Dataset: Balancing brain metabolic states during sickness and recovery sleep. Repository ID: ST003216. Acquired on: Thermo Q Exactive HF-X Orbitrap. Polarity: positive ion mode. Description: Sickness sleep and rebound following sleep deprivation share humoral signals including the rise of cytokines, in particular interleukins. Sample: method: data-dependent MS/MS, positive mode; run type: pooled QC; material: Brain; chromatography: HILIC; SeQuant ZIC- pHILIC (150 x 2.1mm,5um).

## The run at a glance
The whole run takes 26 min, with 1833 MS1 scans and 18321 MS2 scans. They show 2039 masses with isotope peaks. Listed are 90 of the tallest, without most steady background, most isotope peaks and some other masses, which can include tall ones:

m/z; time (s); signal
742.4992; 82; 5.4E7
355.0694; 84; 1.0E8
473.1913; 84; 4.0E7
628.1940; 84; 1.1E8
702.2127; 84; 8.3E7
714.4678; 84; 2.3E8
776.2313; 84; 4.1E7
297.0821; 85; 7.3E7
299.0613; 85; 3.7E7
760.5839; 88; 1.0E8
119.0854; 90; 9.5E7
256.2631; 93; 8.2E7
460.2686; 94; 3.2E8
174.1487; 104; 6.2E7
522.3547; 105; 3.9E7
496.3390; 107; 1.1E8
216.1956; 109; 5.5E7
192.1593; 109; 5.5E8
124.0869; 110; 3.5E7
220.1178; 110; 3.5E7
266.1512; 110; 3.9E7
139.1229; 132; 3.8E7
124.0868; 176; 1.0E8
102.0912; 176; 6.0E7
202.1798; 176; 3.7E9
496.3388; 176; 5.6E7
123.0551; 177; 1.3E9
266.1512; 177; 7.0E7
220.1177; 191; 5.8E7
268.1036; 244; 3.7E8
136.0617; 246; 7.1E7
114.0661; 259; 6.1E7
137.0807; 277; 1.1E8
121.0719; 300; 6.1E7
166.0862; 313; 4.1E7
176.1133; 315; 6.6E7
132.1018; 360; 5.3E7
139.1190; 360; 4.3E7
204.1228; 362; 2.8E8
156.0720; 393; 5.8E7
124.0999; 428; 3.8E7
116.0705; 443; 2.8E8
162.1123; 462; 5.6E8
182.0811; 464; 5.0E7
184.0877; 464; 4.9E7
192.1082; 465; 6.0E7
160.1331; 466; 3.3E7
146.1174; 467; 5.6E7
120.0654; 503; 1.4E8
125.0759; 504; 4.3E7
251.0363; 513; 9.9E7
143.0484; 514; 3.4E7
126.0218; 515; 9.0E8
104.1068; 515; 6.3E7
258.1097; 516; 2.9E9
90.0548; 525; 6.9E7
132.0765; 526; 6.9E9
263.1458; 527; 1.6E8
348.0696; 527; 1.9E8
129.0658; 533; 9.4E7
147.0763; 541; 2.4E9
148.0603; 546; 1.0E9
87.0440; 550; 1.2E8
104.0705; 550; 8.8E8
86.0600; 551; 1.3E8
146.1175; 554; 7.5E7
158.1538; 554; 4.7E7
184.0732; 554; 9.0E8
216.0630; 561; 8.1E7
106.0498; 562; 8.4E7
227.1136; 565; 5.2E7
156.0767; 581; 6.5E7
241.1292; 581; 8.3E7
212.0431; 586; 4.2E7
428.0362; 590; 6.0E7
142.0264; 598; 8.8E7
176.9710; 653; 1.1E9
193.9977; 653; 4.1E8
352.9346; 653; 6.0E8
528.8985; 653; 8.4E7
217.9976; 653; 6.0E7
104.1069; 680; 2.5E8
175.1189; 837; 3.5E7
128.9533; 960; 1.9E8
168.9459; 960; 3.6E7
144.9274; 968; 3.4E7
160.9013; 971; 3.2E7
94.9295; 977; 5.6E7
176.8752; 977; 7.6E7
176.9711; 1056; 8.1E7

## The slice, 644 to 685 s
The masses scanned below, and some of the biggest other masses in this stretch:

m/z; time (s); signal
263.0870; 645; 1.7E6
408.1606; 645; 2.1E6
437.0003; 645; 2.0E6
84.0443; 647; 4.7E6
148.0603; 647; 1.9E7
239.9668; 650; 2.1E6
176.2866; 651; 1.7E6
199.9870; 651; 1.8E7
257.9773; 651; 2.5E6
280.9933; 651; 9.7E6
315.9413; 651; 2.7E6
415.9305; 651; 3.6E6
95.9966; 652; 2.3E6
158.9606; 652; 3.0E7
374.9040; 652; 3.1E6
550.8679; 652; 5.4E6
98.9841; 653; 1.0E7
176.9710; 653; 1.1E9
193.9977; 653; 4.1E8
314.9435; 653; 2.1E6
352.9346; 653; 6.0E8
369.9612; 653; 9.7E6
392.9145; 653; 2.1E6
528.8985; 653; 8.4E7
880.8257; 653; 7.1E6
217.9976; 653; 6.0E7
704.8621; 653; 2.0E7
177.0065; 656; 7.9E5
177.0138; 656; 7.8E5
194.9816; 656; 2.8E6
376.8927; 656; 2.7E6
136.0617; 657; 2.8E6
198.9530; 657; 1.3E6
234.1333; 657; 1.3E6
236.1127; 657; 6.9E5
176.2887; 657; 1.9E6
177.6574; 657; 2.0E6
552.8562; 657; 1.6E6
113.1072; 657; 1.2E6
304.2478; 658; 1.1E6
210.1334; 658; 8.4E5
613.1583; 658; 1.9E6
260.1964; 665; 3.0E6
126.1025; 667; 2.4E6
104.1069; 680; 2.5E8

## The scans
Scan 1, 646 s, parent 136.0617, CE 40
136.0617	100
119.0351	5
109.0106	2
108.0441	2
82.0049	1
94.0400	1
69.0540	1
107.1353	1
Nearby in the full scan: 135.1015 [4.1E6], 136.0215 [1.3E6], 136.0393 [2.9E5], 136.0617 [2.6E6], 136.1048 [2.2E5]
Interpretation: Composition C5H6N5+; not identified further.

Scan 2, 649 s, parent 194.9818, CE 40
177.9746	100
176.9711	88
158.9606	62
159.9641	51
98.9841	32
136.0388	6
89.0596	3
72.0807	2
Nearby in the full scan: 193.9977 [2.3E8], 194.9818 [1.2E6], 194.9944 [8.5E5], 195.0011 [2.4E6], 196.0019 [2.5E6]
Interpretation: Composition CH9O7P2+; not identified further. This ion alone may not settle the call. Confidence 0.95. The spectrum may be mixed.
Peaks:
176.9711 = CH7O6P2+ (loss of H2O)
158.9606 = CH5O5P2+ (loss of 2 H2O)
98.9841 = H4O4P+ (loss of CH5O3P)

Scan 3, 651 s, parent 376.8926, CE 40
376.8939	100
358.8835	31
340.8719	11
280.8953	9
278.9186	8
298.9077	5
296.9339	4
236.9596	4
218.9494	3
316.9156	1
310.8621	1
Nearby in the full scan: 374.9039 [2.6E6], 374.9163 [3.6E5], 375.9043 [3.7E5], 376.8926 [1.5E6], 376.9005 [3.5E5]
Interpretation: Reads as inorganic or metal-containing ion. Confidence 0.80.

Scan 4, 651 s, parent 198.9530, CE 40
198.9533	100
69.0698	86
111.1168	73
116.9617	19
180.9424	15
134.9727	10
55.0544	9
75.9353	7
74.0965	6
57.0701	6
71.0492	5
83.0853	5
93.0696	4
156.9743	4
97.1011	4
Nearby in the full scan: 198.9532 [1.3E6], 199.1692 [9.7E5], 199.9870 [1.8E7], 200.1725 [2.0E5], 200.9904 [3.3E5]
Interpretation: Composition CH6NaO6P2+; not identified further. Much of the strong signal is not assigned to this ion.

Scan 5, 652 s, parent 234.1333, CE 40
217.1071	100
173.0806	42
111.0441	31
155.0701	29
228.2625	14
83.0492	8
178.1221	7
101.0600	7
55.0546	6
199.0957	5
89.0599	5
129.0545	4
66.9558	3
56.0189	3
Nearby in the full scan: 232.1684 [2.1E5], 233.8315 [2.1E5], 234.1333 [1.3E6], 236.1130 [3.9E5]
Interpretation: Composition C10H20NO5+; not identified further. Confidence 1.00.
Peaks:
217.1071 = C10H17O5+ (loss of NH3)
199.0957 = C10H15O4+ (loss of H2O + NH3)
173.0806 = C8H13O4+ (loss of C2H7NO)
155.0701 = C8H11O3+
129.0545 = C6H9O3+
111.0441 = C6H7O2+
101.0600 = C5H9O2+
89.0599 = C4H9O2+
83.0492 = C5H7O+
55.0546 = C4H7+

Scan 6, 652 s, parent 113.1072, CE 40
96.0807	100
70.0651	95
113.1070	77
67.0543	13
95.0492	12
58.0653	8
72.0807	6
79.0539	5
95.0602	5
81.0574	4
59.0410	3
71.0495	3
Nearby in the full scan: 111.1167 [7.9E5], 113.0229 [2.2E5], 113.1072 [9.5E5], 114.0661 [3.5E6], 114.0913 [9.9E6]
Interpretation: C6H13N2+; most likely C6H12N2 as [M+H]+. No structure assigned. Confidence 0.95.
Peaks:
113.1070 = precursor
96.0807 = C6H10N+ (loss of NH3)
72.0807 = C4H10N+ (loss of C2H3N)
70.0651 = C4H8N+ (loss of C2H5N)
67.0543 = C5H7+ (loss of CH6N2)
58.0653 = C3H8N+ (loss of C3H5N)

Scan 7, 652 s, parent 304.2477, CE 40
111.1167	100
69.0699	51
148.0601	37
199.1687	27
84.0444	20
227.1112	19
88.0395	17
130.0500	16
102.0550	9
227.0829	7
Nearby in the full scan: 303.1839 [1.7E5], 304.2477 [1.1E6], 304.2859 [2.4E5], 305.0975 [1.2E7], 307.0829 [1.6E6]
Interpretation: Composition C16H34NO4+; not identified further. Confidence 1.00. Likely class: Carboxylic acids and derivatives.
Peaks:
199.1687 = C12H23O2+
111.1167 = C8H15+
69.0699 = C5H9+

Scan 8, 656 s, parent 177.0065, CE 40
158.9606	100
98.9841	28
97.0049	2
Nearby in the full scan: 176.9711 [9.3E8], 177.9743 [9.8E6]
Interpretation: Reads as inorganic or metal-containing ion. Confidence 0.65. The spectrum may be mixed.

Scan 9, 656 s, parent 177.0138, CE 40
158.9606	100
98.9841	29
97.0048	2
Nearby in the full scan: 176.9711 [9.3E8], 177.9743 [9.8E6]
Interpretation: Reads as inorganic or metal-containing ion. Confidence 0.80. The spectrum may be mixed.

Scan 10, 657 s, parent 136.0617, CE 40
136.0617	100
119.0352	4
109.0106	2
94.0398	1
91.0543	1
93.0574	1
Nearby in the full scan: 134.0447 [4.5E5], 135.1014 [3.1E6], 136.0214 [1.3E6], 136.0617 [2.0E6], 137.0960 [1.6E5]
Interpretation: Composition C5H6N5+; not identified further. Confidence 1.00. Likely class: Imidazopyrimidines.
Peaks:
136.0617 = precursor
119.0352 = C5H3N4+ (loss of NH3)
94.0398 = C4H4N3+ (loss of CH2N2)

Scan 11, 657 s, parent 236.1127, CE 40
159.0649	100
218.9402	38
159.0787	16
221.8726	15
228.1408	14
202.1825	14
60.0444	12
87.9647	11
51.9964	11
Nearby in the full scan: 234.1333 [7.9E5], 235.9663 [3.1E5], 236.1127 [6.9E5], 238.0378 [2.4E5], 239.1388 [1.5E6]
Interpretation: Tentatively triacetin, CC(=O)OCC(COC(C)=O)OC(C)=O (C9H14O6, [M+NH4]+).

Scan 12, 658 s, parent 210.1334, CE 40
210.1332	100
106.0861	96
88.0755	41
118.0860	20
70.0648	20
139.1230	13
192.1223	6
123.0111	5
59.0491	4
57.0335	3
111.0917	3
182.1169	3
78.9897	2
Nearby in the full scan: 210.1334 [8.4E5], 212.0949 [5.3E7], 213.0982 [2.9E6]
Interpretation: Composition C8H20NO5+; not identified further. Confidence 1.00. Likely class: Organonitrogen compounds.
Peaks:
210.1332 = precursor
192.1223 = C8H18NO4+ (loss of H2O)
118.0860 = C5H12NO2+ (loss of C3H8O3)
106.0861 = C4H12NO2+
88.0755 = C4H10NO+
70.0648 = C4H8N+
59.0491 = C3H7O+

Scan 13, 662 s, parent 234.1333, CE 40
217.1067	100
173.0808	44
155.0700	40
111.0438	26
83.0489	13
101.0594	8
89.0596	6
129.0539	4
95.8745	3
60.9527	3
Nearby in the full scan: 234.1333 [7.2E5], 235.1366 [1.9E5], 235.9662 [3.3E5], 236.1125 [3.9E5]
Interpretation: Composition C10H20NO5+; not identified further. Confidence 1.00.
Peaks:
217.1067 = C10H17O5+ (loss of NH3)
173.0808 = C8H13O4+ (loss of C2H7NO)
155.0700 = C8H11O3+
111.0438 = C6H7O2+
101.0594 = C5H9O2+
89.0596 = C4H9O2+
83.0489 = C5H7O+

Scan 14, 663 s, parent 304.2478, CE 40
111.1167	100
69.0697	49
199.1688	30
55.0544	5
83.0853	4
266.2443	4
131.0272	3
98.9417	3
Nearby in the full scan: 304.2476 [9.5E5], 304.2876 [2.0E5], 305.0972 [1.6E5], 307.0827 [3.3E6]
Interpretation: Composition C16H34NO4+; not identified further. Confidence 1.00. Likely class: Carboxylic acids and derivatives.
Peaks:
199.1688 = C12H23O2+
111.1167 = C8H15+
69.0697 = C5H9+
55.0544 = C4H7+

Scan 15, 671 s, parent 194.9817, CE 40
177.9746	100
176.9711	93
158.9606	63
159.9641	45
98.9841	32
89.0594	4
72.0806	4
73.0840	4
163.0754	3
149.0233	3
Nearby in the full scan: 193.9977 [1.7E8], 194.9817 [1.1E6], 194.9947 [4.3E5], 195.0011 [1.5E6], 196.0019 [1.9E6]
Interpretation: Composition CH9O7P2+; not identified further. This ion alone may not settle the call. Confidence 0.96. The spectrum may be mixed.
Peaks:
176.9711 = CH7O6P2+ (loss of H2O)
158.9606 = CH5O5P2+ (loss of 2 H2O)
98.9841 = H4O4P+ (loss of CH5O3P)

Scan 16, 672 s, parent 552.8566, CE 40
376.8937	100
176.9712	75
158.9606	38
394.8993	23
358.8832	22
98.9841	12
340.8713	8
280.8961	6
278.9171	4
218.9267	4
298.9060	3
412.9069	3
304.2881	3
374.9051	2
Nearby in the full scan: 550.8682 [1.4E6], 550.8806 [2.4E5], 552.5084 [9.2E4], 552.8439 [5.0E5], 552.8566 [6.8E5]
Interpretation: Reads as inorganic or metal-containing ion. Confidence 0.80.

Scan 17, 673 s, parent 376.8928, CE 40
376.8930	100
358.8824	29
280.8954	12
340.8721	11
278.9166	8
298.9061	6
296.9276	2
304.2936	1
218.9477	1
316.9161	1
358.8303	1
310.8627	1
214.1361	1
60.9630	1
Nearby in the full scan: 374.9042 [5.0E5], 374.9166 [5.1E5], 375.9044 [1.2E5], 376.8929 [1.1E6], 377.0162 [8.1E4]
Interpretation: Reads as inorganic or metal-containing ion. Confidence 0.80.

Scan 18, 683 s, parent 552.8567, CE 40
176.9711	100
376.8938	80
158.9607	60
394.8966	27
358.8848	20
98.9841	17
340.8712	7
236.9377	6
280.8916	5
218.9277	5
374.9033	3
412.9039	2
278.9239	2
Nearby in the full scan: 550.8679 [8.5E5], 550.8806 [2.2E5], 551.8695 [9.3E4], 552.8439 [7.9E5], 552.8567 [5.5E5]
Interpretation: Reads as inorganic or metal-containing ion. Confidence 0.80. The spectrum may be mixed.

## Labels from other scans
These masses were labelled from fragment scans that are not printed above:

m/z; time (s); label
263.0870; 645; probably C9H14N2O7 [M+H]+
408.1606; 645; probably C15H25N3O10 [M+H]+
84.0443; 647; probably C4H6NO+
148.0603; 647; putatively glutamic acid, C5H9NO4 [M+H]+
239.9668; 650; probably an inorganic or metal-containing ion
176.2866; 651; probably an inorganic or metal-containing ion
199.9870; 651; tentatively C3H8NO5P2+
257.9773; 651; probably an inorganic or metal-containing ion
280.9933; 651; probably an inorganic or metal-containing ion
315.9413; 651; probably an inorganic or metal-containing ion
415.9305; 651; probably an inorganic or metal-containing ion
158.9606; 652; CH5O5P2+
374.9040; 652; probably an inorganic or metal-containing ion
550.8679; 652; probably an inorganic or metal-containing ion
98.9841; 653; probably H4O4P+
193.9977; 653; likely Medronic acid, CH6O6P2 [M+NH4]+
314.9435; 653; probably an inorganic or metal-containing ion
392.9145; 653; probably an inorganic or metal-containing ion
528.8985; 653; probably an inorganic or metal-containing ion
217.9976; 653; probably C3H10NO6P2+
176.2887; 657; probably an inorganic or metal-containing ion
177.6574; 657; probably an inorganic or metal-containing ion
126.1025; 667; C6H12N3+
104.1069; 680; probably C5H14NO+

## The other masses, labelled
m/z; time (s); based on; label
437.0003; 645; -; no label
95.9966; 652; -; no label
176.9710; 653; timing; probably [M+H]+ of the molecule that gives 193.9977 (likely Medronic acid)
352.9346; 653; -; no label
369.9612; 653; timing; probably [2M+NH4]+ of the molecule that gives 193.9977 (likely Medronic acid)
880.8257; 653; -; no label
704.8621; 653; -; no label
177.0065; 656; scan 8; probably an inorganic or metal-containing ion
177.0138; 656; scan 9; probably an inorganic or metal-containing ion
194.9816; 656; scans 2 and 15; probably CH9O7P2+ (the spectrum may be mixed)
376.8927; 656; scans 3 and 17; probably an inorganic or metal-containing ion
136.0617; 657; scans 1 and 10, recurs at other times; probably C5H6N5+ (perhaps background, or a peak's tail)
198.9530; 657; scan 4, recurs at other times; probably CH6NaO6P2+ (the spectrum may be mixed) (perhaps background, or a peak's tail)
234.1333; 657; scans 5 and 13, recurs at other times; C10H20NO5+ (perhaps background, or a peak's tail)
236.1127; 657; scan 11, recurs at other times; tentatively triacetin, C9H14O6 [M+NH4]+ (perhaps background, or a peak's tail)
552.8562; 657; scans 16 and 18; probably an inorganic or metal-containing ion
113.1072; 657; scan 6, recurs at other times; probably C6H12N2 [M+H]+ (perhaps background, or a peak's tail)
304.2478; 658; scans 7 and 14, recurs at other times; C16H34NO4+ (perhaps background, or a peak's tail)
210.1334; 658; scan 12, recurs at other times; C8H20NO5+ (perhaps background, or a peak's tail)
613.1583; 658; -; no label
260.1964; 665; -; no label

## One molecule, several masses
- At 653 s, 3 masses probably come from one molecule, likely Medronic acid (CH6O6P2): 193.9977 [M+NH4]+, 176.9710 [M+H]+ and 369.9612 [2M+NH4]+.